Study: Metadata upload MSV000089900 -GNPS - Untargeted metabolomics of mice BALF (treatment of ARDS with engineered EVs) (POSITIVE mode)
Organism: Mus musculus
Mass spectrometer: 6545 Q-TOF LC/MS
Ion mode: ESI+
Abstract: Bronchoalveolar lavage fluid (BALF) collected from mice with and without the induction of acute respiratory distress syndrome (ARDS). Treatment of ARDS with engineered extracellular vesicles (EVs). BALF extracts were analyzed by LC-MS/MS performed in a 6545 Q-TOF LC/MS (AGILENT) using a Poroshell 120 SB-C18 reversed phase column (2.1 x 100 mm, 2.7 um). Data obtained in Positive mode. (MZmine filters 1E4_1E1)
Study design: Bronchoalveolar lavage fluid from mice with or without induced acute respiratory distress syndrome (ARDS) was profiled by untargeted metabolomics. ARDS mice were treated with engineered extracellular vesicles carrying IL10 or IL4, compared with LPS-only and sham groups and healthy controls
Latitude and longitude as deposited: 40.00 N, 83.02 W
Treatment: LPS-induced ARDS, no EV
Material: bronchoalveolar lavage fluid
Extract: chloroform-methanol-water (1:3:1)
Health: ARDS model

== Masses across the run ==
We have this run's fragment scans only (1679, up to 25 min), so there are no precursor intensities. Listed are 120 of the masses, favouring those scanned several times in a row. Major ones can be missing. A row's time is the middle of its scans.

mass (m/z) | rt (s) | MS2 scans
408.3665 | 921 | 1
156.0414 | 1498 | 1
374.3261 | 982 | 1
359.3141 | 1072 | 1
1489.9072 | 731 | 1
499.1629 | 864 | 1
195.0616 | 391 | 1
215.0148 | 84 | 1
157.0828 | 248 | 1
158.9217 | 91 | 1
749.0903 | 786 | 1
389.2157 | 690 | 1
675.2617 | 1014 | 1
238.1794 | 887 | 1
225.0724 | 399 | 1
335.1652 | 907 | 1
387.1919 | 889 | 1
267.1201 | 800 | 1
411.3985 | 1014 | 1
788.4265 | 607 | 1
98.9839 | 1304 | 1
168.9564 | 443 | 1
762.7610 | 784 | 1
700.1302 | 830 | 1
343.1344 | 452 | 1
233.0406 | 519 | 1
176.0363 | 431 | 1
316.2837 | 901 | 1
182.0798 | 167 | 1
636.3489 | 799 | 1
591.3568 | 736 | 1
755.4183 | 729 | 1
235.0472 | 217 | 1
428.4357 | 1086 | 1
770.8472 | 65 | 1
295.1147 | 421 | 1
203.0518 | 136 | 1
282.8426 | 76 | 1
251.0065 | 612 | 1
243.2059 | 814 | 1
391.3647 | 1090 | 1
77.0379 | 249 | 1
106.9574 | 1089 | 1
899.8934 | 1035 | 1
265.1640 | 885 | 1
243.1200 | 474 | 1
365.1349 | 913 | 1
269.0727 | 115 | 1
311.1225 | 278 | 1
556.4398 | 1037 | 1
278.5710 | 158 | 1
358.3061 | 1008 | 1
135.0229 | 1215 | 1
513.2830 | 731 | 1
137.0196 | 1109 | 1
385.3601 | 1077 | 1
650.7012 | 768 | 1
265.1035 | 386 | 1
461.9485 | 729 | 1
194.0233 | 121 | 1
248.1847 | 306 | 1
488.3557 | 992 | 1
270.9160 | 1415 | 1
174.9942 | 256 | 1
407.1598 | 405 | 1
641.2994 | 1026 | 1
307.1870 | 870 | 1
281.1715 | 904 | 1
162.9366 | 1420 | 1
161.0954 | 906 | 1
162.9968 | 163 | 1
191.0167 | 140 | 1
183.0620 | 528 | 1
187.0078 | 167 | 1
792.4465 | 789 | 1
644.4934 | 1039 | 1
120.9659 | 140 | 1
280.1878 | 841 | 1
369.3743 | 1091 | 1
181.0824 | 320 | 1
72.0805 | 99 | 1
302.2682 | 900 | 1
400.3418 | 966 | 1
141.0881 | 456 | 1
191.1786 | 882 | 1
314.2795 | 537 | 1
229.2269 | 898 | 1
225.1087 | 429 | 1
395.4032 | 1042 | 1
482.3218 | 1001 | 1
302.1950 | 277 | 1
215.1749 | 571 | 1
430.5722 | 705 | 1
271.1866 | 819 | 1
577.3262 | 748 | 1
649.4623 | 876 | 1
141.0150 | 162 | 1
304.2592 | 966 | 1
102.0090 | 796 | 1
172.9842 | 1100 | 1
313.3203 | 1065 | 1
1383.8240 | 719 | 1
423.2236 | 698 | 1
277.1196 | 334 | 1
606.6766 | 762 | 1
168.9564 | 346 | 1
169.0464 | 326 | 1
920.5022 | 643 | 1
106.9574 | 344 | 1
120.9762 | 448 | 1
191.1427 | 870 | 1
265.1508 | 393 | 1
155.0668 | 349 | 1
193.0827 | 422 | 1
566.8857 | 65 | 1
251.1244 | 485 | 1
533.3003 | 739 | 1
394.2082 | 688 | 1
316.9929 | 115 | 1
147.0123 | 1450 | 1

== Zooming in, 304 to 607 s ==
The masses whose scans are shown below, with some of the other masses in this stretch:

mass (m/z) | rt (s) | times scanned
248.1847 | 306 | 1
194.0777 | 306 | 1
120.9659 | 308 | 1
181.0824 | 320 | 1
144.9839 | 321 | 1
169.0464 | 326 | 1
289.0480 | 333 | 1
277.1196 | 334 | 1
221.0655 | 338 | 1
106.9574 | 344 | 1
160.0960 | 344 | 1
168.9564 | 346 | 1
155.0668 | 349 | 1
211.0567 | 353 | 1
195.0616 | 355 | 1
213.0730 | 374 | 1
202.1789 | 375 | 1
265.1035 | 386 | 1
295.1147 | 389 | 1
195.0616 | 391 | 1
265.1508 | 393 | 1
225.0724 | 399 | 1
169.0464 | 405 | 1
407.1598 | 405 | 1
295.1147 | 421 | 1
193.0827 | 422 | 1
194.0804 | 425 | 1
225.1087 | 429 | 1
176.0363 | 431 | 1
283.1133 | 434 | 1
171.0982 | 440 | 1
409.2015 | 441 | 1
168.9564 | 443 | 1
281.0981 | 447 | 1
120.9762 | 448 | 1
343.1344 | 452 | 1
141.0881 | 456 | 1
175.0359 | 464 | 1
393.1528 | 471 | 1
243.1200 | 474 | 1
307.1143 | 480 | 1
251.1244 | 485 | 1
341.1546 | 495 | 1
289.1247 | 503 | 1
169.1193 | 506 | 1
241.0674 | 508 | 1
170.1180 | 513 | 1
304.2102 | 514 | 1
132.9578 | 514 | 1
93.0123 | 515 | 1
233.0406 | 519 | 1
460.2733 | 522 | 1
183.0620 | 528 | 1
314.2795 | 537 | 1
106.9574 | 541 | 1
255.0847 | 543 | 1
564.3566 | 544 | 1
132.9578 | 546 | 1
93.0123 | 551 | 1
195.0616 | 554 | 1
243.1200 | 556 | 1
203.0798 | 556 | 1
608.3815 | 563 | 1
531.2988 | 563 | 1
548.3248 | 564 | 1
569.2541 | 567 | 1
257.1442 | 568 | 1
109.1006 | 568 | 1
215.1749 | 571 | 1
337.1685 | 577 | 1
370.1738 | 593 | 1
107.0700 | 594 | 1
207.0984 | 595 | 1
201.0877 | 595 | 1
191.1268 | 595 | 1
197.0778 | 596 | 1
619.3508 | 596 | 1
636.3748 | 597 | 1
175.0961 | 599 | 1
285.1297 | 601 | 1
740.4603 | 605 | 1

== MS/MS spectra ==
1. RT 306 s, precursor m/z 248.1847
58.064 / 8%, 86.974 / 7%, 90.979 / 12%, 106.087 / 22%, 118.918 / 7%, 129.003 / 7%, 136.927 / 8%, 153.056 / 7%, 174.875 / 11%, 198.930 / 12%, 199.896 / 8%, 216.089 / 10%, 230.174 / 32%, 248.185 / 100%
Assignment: Precursor loses H2O to 230.174.

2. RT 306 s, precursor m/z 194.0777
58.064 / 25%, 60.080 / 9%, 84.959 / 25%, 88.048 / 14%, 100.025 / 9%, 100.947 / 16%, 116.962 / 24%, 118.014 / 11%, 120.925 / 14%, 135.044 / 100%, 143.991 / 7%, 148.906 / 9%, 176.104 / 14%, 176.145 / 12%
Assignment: No confident match or formula.

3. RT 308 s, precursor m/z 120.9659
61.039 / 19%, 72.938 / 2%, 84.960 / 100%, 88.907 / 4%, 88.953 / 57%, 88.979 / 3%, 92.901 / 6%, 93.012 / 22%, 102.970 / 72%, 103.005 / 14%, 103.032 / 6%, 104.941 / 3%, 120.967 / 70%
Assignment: Reads as inorganic or metal-containing ion. (p = 0.80)

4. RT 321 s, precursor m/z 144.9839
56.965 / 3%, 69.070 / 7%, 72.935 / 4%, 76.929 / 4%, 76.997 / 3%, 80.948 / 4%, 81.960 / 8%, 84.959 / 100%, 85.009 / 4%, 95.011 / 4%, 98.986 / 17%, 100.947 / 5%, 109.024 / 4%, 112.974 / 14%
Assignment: Reads as inorganic or metal-containing ion. (p = 0.80)

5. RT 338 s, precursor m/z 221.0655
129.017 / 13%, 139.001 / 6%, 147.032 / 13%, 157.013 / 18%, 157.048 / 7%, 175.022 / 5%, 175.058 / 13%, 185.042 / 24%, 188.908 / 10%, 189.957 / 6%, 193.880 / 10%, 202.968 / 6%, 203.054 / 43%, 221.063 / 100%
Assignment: Likely formula C8H12O7 ([M+H]+, ion C8H13O7+). (p = 0.94). Likely class: Carboxylic acids and derivatives.
Assigned peaks: 129.017 C5H5O4+ (loss of C3H8O3); 157.013 C6H5O5+; 157.048 C7H9O4+ (loss of CH2O2 + H2O); 175.022 C6H7O6+ (loss of C2H6O); 175.058 C7H11O5+ (loss of CH2O2); 185.042 C8H9O5+ (loss of 2 H2O); 203.054 C8H11O6+ (loss of H2O); 221.063 C8H13O7+ precursor

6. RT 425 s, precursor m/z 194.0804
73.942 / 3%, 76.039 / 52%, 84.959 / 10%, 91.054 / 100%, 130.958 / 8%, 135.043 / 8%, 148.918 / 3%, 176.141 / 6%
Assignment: C10H11NO3, seen as [M+H]+; assigned to Phenylacetylglycine, O=C(O)CNC(=O)Cc1ccccc1. (p = 0.91). Likely class: Carboxylic acids and derivatives.
Chance of each structure for C10H11NO3 [M+H]+: Phenylacetylglycine, O=C(O)CNC(=O)Cc1ccccc1 (0.91); something else (0.09)
Assigned peaks: 76.039 C2H6NO2+; 91.054 C7H7+ benzyl/tropylium; 135.043 C8H7O2+ (loss of C2H5NO)

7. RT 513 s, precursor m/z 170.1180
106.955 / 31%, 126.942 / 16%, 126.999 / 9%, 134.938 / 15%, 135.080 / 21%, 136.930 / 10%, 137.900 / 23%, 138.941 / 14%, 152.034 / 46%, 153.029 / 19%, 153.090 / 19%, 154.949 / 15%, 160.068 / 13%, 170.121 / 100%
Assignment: Precursor loses NH3 to 153.090, H2O + NH3 to 135.080.

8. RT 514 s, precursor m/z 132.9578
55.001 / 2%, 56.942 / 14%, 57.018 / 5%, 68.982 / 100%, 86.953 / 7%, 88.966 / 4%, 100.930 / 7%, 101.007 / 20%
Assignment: Reads as inorganic or metal-containing ion. (p = 0.80)

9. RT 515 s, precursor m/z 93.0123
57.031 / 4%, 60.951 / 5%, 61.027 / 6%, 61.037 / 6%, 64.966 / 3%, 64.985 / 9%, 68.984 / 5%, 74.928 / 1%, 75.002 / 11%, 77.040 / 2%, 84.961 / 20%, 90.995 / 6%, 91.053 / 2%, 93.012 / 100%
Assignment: Best ion formula, uncertain: CH5N2OS+. A better scan would help confirm this.

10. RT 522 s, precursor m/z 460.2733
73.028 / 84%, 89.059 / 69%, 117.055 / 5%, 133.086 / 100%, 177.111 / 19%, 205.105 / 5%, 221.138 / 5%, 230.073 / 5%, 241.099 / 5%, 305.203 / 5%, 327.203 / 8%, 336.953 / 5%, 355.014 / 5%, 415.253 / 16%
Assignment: Likely formula C19H38O11 ([M+NH4]+, ion C19H42NO11+). (p = 0.93). Likely class: Carboxylic acids and derivatives.
Chance of each structure for C19H38O11 [M+NH4]+: O=COCCOCCOCCOCCOCCOCCOCCOCCOCCO (in silico) (0.21); something else (0.79)
Assigned peaks: 73.028 C3H5O2+; 89.059 C4H9O2+; 117.055 C5H9O3+; 133.086 C6H13O3+; 177.111 C8H17O4+; 205.105 C9H17O5+; 221.138 C10H21O5+; 415.253 C18H39O10+ (loss of CH3NO)

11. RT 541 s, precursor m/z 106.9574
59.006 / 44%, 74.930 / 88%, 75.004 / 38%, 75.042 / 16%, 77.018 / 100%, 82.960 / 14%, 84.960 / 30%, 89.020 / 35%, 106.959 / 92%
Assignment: Precursor loses CH4O to 74.930.

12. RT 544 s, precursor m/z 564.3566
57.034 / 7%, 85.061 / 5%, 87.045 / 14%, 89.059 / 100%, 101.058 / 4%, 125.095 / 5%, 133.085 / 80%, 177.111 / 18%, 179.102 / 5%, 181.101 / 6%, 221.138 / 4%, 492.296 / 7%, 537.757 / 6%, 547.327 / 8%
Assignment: Level 3: C24H50O13 | [M+NH4]+ | dodecaethylene glycol or isomer | OCCOCCOCCOCCOCCOCCOCCOCCOCCOCCOCCOCCO. Compound class: Organic oxygen compounds / Organooxygen compounds.
Assigned peaks: 87.045 C4H7O2+; 89.059 C4H9O2+; 133.085 C6H13O3+; 177.111 C8H17O4+; 221.138 C10H21O5+

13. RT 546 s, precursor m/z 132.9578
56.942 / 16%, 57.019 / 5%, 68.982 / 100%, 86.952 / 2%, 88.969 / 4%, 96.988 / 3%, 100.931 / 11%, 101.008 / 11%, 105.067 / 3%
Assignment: Reads as inorganic or metal-containing ion. (p = 0.80)

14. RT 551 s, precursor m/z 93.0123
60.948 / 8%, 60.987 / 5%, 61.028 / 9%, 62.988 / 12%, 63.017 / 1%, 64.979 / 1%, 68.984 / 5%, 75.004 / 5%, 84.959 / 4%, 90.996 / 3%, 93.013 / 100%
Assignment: Precursor loses CH4O to 60.987.

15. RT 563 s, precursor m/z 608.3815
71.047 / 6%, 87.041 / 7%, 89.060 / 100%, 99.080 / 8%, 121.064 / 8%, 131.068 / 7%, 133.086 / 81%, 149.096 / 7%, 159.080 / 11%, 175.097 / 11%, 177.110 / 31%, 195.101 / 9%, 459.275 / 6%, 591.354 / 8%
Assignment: C26H54O14, seen as [M+NH4]+; assigned to HO-PEG13-OH, OCCOCCOCCOCCOCCOCCOCCOCCOCCOCCOCCOCCOCCO. (p = 0.91). Likely class: Organooxygen compounds.
Chance of each structure for C26H54O14 [M+NH4]+: HO-PEG13-OH, OCCOCCOCCOCCOCCOCCOCCOCCOCCOCCOCCOCCOCCO (0.91); something else (0.09)
Assigned peaks: 71.047 C4H7O+; 89.060 C4H9O2+ (piece *CCOCCO); 99.080 C6H11O+; 121.064 C8H9O+; 133.086 C6H13O3+ (piece *CCOCCOCCO); 149.096 C10H13O+; 159.080 C11H11O+; 175.097 C8H15O4+; 177.110 C8H17O4+ (piece *CCOCCOCCOCCO); 195.101 C11H15O3+; 459.275 C20H43O11+ (piece *OCCOCCOCCOCCOCCOCCOCCOCCOCCOCCO); 591.354 C26H55O14+ (loss of NH3)

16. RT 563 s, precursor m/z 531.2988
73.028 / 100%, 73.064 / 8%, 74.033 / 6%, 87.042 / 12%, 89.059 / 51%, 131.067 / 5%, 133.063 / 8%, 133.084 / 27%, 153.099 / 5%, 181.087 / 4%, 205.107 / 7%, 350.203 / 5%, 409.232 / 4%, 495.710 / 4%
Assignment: Likely formula C23H46O13 ([M+H]+, ion C23H47O13+). (p = 0.92).
Chance of each structure for C23H46O13 [M+H]+: COC(=O)COCCOCCOCCOCCOCCOCCOCCOCCOCCOCCO (0.30); O=C(O)CCOCCOCCOCCOCCOCCOCCOCCOCCOCCOCCO (0.27); something else (0.43)
Assigned peaks: 73.028 C3H5O2+; 73.064 C4H9O+; 87.042 C4H7O2+; 89.059 C4H9O2+; 133.063 C9H9O+; 133.084 C6H13O3+; 181.087 C10H13O3+; 205.107 C9H17O5+

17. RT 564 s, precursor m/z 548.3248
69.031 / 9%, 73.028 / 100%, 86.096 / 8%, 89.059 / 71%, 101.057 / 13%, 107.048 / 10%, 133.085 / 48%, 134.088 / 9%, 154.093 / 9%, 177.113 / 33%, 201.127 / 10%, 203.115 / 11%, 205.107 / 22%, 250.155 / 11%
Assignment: Comes out with scan 16, and the two masses fit one molecule, C23H46O13, as [M+H]+ there and [M+NH4]+ here. The ion is then C23H50NO13+.
Chance of each structure for C23H46O13 [M+NH4]+: O=COCCOCCOCCOCCOCCOCCOCCOCCOCCOCCOCCO (in silico) (0.16); something else (0.84)
Assigned peaks: 73.028 C3H5O2+; 89.059 C4H9O2+; 107.048 C7H7O+; 133.085 C6H13O3+; 177.113 C8H17O4+; 201.127 C14H17O+; 205.107 C9H17O5+

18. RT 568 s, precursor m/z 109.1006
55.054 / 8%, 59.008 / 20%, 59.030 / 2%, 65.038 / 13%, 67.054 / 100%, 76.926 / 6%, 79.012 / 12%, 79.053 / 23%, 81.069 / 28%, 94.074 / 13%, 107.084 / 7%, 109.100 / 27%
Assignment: Composition C8H13+; not identified further. (p = 1.00).
Assigned peaks: 55.054 C4H7+ (loss of C4H6); 65.038 C5H5+ (loss of C3H8); 67.054 C5H7+ (loss of C3H6); 79.053 C6H7+ (loss of C2H6); 81.069 C6H9+ (loss of C2H4); 109.100 C8H13+ precursor

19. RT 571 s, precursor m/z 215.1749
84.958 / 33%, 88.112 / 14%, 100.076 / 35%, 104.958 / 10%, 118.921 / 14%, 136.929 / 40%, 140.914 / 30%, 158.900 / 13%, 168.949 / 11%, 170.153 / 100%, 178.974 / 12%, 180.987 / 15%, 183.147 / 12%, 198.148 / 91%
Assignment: Likely formula C11H22N2O2 ([M+H]+, ion C11H23N2O2+). (p = 0.92). Likely class: Fatty Acyls. A better scan would help confirm this.
Chance of each structure for C11H22N2O2 [M+H]+: N'-pentylhexanediamide, CCCCCNC(=O)CCCCC(N)=O (0.34); CCC(C)CNC(=O)CCCCC(N)=O (in silico) (0.06); N'-(3-methylbutyl)hexanediamide, CC(C)CCNC(=O)CCCCC(N)=O (0.03); something else (0.57)
Assigned peaks: 88.112 C5H14N+; 100.076 C5H10NO+; 170.153 C10H20NO+ (loss of CH3NO); 183.147 C10H19N2O+ (loss of CH4O); 198.148 C11H20NO2+ (loss of NH3)

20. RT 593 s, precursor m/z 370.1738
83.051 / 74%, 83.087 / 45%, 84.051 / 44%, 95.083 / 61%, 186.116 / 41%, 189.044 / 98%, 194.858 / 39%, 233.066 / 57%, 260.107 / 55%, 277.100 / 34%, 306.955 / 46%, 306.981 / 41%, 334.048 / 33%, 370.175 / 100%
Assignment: Unassigned.

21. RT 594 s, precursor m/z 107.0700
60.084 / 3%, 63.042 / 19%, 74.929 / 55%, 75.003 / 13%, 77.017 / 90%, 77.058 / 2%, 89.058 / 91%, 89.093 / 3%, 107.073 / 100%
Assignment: [M+H]+ of C4H10O3, probably Diethylene glycol, OCCOCCO.

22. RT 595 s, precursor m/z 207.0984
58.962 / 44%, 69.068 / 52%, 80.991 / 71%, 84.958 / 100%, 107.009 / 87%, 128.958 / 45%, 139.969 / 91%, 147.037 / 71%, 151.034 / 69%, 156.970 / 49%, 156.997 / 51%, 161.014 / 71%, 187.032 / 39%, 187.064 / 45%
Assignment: Precursor loses C4H8 to 151.034.

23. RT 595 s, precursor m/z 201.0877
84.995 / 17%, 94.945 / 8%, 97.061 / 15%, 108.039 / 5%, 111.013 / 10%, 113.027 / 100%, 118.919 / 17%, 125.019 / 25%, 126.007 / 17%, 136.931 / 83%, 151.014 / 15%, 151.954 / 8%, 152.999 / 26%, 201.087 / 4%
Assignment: Best ion formula, uncertain: C11H14NaO2+. This ion alone may not settle the call. Much of the strong signal is not assigned to this ion.

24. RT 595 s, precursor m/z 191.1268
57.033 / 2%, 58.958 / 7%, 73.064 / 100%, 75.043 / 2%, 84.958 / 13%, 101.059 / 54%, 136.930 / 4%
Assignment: Likely formula C9H18O4 ([M+H]+, ion C9H19O4+). (p = 0.96).
Chance of each structure for C9H18O4 [M+H]+: 1-(1-methoxypropan-2-yloxy)propan-2-yl acetate, COCC(C)OCC(C)OC(C)=O (0.43); 2-(1-methoxypropan-2-yloxy)propyl acetate, COCC(C)OC(C)COC(C)=O (0.06); 2-(2-methoxypropoxy)propyl acetate, COC(C)COC(C)COC(C)=O (0.04); something else (0.47)
Assigned peaks: 73.064 C4H9O+; 101.059 C5H9O2+ (loss of C4H10O2)

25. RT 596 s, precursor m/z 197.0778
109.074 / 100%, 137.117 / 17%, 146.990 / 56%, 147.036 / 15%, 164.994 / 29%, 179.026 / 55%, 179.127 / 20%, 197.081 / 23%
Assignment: Composition C8H14NaO4+; not identified further. This ion alone may not settle the call. Much of the strong signal is not assigned to this ion.

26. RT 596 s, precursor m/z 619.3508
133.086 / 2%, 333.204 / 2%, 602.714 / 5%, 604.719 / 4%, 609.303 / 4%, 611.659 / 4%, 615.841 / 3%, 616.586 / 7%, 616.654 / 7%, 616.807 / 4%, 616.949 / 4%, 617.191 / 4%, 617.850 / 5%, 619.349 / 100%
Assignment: Best ion formula, uncertain: C27H55O15+. A better scan would help confirm this.

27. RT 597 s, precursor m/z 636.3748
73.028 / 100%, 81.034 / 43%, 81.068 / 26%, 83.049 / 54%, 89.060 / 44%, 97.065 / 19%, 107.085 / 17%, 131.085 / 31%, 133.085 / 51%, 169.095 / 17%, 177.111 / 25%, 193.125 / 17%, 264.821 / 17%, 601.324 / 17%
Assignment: No annotation.

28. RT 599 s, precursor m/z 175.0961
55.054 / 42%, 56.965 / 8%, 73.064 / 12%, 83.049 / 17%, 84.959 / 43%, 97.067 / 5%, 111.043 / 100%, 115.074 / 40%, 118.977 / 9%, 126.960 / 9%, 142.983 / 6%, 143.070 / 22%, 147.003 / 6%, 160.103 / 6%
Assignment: Likely formula C8H14O4 ([M+H]+, ion C8H15O4+). (p = 0.96).
Chance of each structure for C8H14O4 [M+H]+: Dimethyl adipate, COC(=O)CCCCC(=O)OC (0.44); something else (0.56)
Assigned peaks: 55.054 C4H7+; 73.064 C4H9O+; 83.049 C5H7O+ (loss of C3H8O3); 111.043 C6H7O2+; 115.074 C6H11O2+ (loss of C2H4O2); 143.070 C7H11O3+ (loss of CH4O)

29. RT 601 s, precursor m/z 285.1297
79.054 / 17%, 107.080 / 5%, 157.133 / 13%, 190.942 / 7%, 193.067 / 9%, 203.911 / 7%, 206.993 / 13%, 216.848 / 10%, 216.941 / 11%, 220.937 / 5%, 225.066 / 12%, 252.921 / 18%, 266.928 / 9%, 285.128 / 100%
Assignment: Composition C12H22NaO6+; not identified further. This ion alone may not settle the call.

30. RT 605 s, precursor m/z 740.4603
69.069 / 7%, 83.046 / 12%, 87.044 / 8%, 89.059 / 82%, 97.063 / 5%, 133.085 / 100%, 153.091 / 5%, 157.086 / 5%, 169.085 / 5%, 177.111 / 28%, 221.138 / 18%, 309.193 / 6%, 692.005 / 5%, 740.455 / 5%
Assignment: [M+NH4]+ of C32H66O17, probably HO-PEG16-OH, OCCOCCOCCOCCOCCOCCOCCOCCOCCOCCOCCOCCOCCOCCOCCOCCO. (p = 0.79).
Chance of each structure for C32H66O17 [M+NH4]+: HO-PEG16-OH, OCCOCCOCCOCCOCCOCCOCCOCCOCCOCCOCCOCCOCCOCCOCCOCCO (0.79); something else (0.21)
Assigned peaks: 69.069 C5H9+; 87.044 C4H7O2+; 89.059 C4H9O2+ (piece *CCOCCO); 97.063 C6H9O+; 133.085 C6H13O3+ (piece *CCOCCOCCO); 153.091 C9H13O2+; 157.086 C8H13O3+; 169.085 C9H13O3+; 177.111 C8H17O4+ (piece *CCOCCOCCOCCO); 221.138 C10H21O5+ (piece *CCOCCOCCOCCOCCO); 740.455 C32H70NO17+ precursor

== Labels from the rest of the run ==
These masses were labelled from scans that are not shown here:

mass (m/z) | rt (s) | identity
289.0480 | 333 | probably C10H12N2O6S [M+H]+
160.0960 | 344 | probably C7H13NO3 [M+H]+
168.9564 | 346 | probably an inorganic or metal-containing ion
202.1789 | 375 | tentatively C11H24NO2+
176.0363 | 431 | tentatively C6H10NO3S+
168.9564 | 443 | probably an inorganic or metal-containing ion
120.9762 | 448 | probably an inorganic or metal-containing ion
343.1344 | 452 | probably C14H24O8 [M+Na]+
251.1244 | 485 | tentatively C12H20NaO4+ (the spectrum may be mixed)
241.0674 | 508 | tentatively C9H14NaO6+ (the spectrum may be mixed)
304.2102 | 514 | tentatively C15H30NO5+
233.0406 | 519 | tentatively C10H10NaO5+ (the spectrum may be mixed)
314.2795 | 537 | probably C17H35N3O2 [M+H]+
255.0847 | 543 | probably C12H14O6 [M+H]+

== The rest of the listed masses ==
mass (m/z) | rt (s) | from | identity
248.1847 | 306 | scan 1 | no label
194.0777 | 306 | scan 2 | no label
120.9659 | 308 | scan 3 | probably an inorganic or metal-containing ion
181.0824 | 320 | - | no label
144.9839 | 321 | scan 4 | probably an inorganic or metal-containing ion
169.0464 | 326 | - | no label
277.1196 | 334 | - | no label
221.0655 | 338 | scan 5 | probably C8H12O7 [M+H]+
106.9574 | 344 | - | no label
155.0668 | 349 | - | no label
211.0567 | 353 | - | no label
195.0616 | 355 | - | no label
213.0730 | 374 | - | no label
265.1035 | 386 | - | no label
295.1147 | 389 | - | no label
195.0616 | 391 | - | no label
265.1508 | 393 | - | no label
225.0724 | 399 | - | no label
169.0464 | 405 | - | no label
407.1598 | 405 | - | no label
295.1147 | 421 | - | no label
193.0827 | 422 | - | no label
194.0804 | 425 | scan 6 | Phenylacetylglycine, C10H11NO3 [M+H]+
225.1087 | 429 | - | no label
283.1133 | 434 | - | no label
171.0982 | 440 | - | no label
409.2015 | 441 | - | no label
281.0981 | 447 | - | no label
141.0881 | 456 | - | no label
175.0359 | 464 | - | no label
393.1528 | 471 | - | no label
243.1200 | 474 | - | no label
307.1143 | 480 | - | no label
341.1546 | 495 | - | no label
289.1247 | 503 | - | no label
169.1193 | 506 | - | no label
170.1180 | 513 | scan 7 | no label
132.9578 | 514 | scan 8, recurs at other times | probably an inorganic or metal-containing ion (perhaps background, or a peak's tail)
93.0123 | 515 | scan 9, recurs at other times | tentatively CH5N2OS+ (perhaps background, or a peak's tail)
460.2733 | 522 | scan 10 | probably C19H38O11 [M+NH4]+
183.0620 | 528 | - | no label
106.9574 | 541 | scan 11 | no label
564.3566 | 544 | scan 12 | tentatively dodecaethylene glycol or an isomer, C24H50O13 [M+NH4]+, usually a lab contaminant
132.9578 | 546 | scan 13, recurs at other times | probably an inorganic or metal-containing ion (perhaps background, or a peak's tail)
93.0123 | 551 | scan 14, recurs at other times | no label (perhaps background, or a peak's tail)
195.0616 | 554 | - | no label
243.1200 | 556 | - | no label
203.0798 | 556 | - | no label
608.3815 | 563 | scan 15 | HO-PEG13-OH, C26H54O14 [M+NH4]+, usually a lab contaminant
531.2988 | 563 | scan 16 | probably C23H46O13 [M+H]+
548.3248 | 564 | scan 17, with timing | probably [M+NH4]+ of the molecule that gives 531.2988 (C23H46O13)
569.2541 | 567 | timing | probably [M+K]+ of the molecule that gives 531.2988 (C23H46O13)
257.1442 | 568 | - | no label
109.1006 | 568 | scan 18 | C8H13+
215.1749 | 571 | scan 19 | probably C11H22N2O2 [M+H]+
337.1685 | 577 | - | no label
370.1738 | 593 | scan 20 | no label
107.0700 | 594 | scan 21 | likely Diethylene glycol, C4H10O3 [M+H]+, usually a lab contaminant
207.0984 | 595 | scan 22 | no label
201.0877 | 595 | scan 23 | tentatively C11H14NaO2+ (the spectrum may be mixed)
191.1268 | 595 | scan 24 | probably C9H18O4 [M+H]+
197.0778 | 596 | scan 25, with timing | probably [M+Na]+ of the molecule that gives 175.0961 (C8H14O4)
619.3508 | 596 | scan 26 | tentatively C27H55O15+
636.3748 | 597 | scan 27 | no label
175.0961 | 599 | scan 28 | probably C8H14O4 [M+H]+
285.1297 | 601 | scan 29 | probably C12H22NaO6+
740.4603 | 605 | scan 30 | likely HO-PEG16-OH, C32H66O17 [M+NH4]+, usually a lab contaminant

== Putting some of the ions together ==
- At 563 s, 3 masses probably come from one molecule, C23H46O13: 531.2988 [M+H]+, 548.3248 [M+NH4]+ and 569.2541 [M+K]+.
- At 599 s, 2 masses probably come from one molecule, C8H14O4: 175.0961 [M+H]+ and 197.0778 [M+Na]+.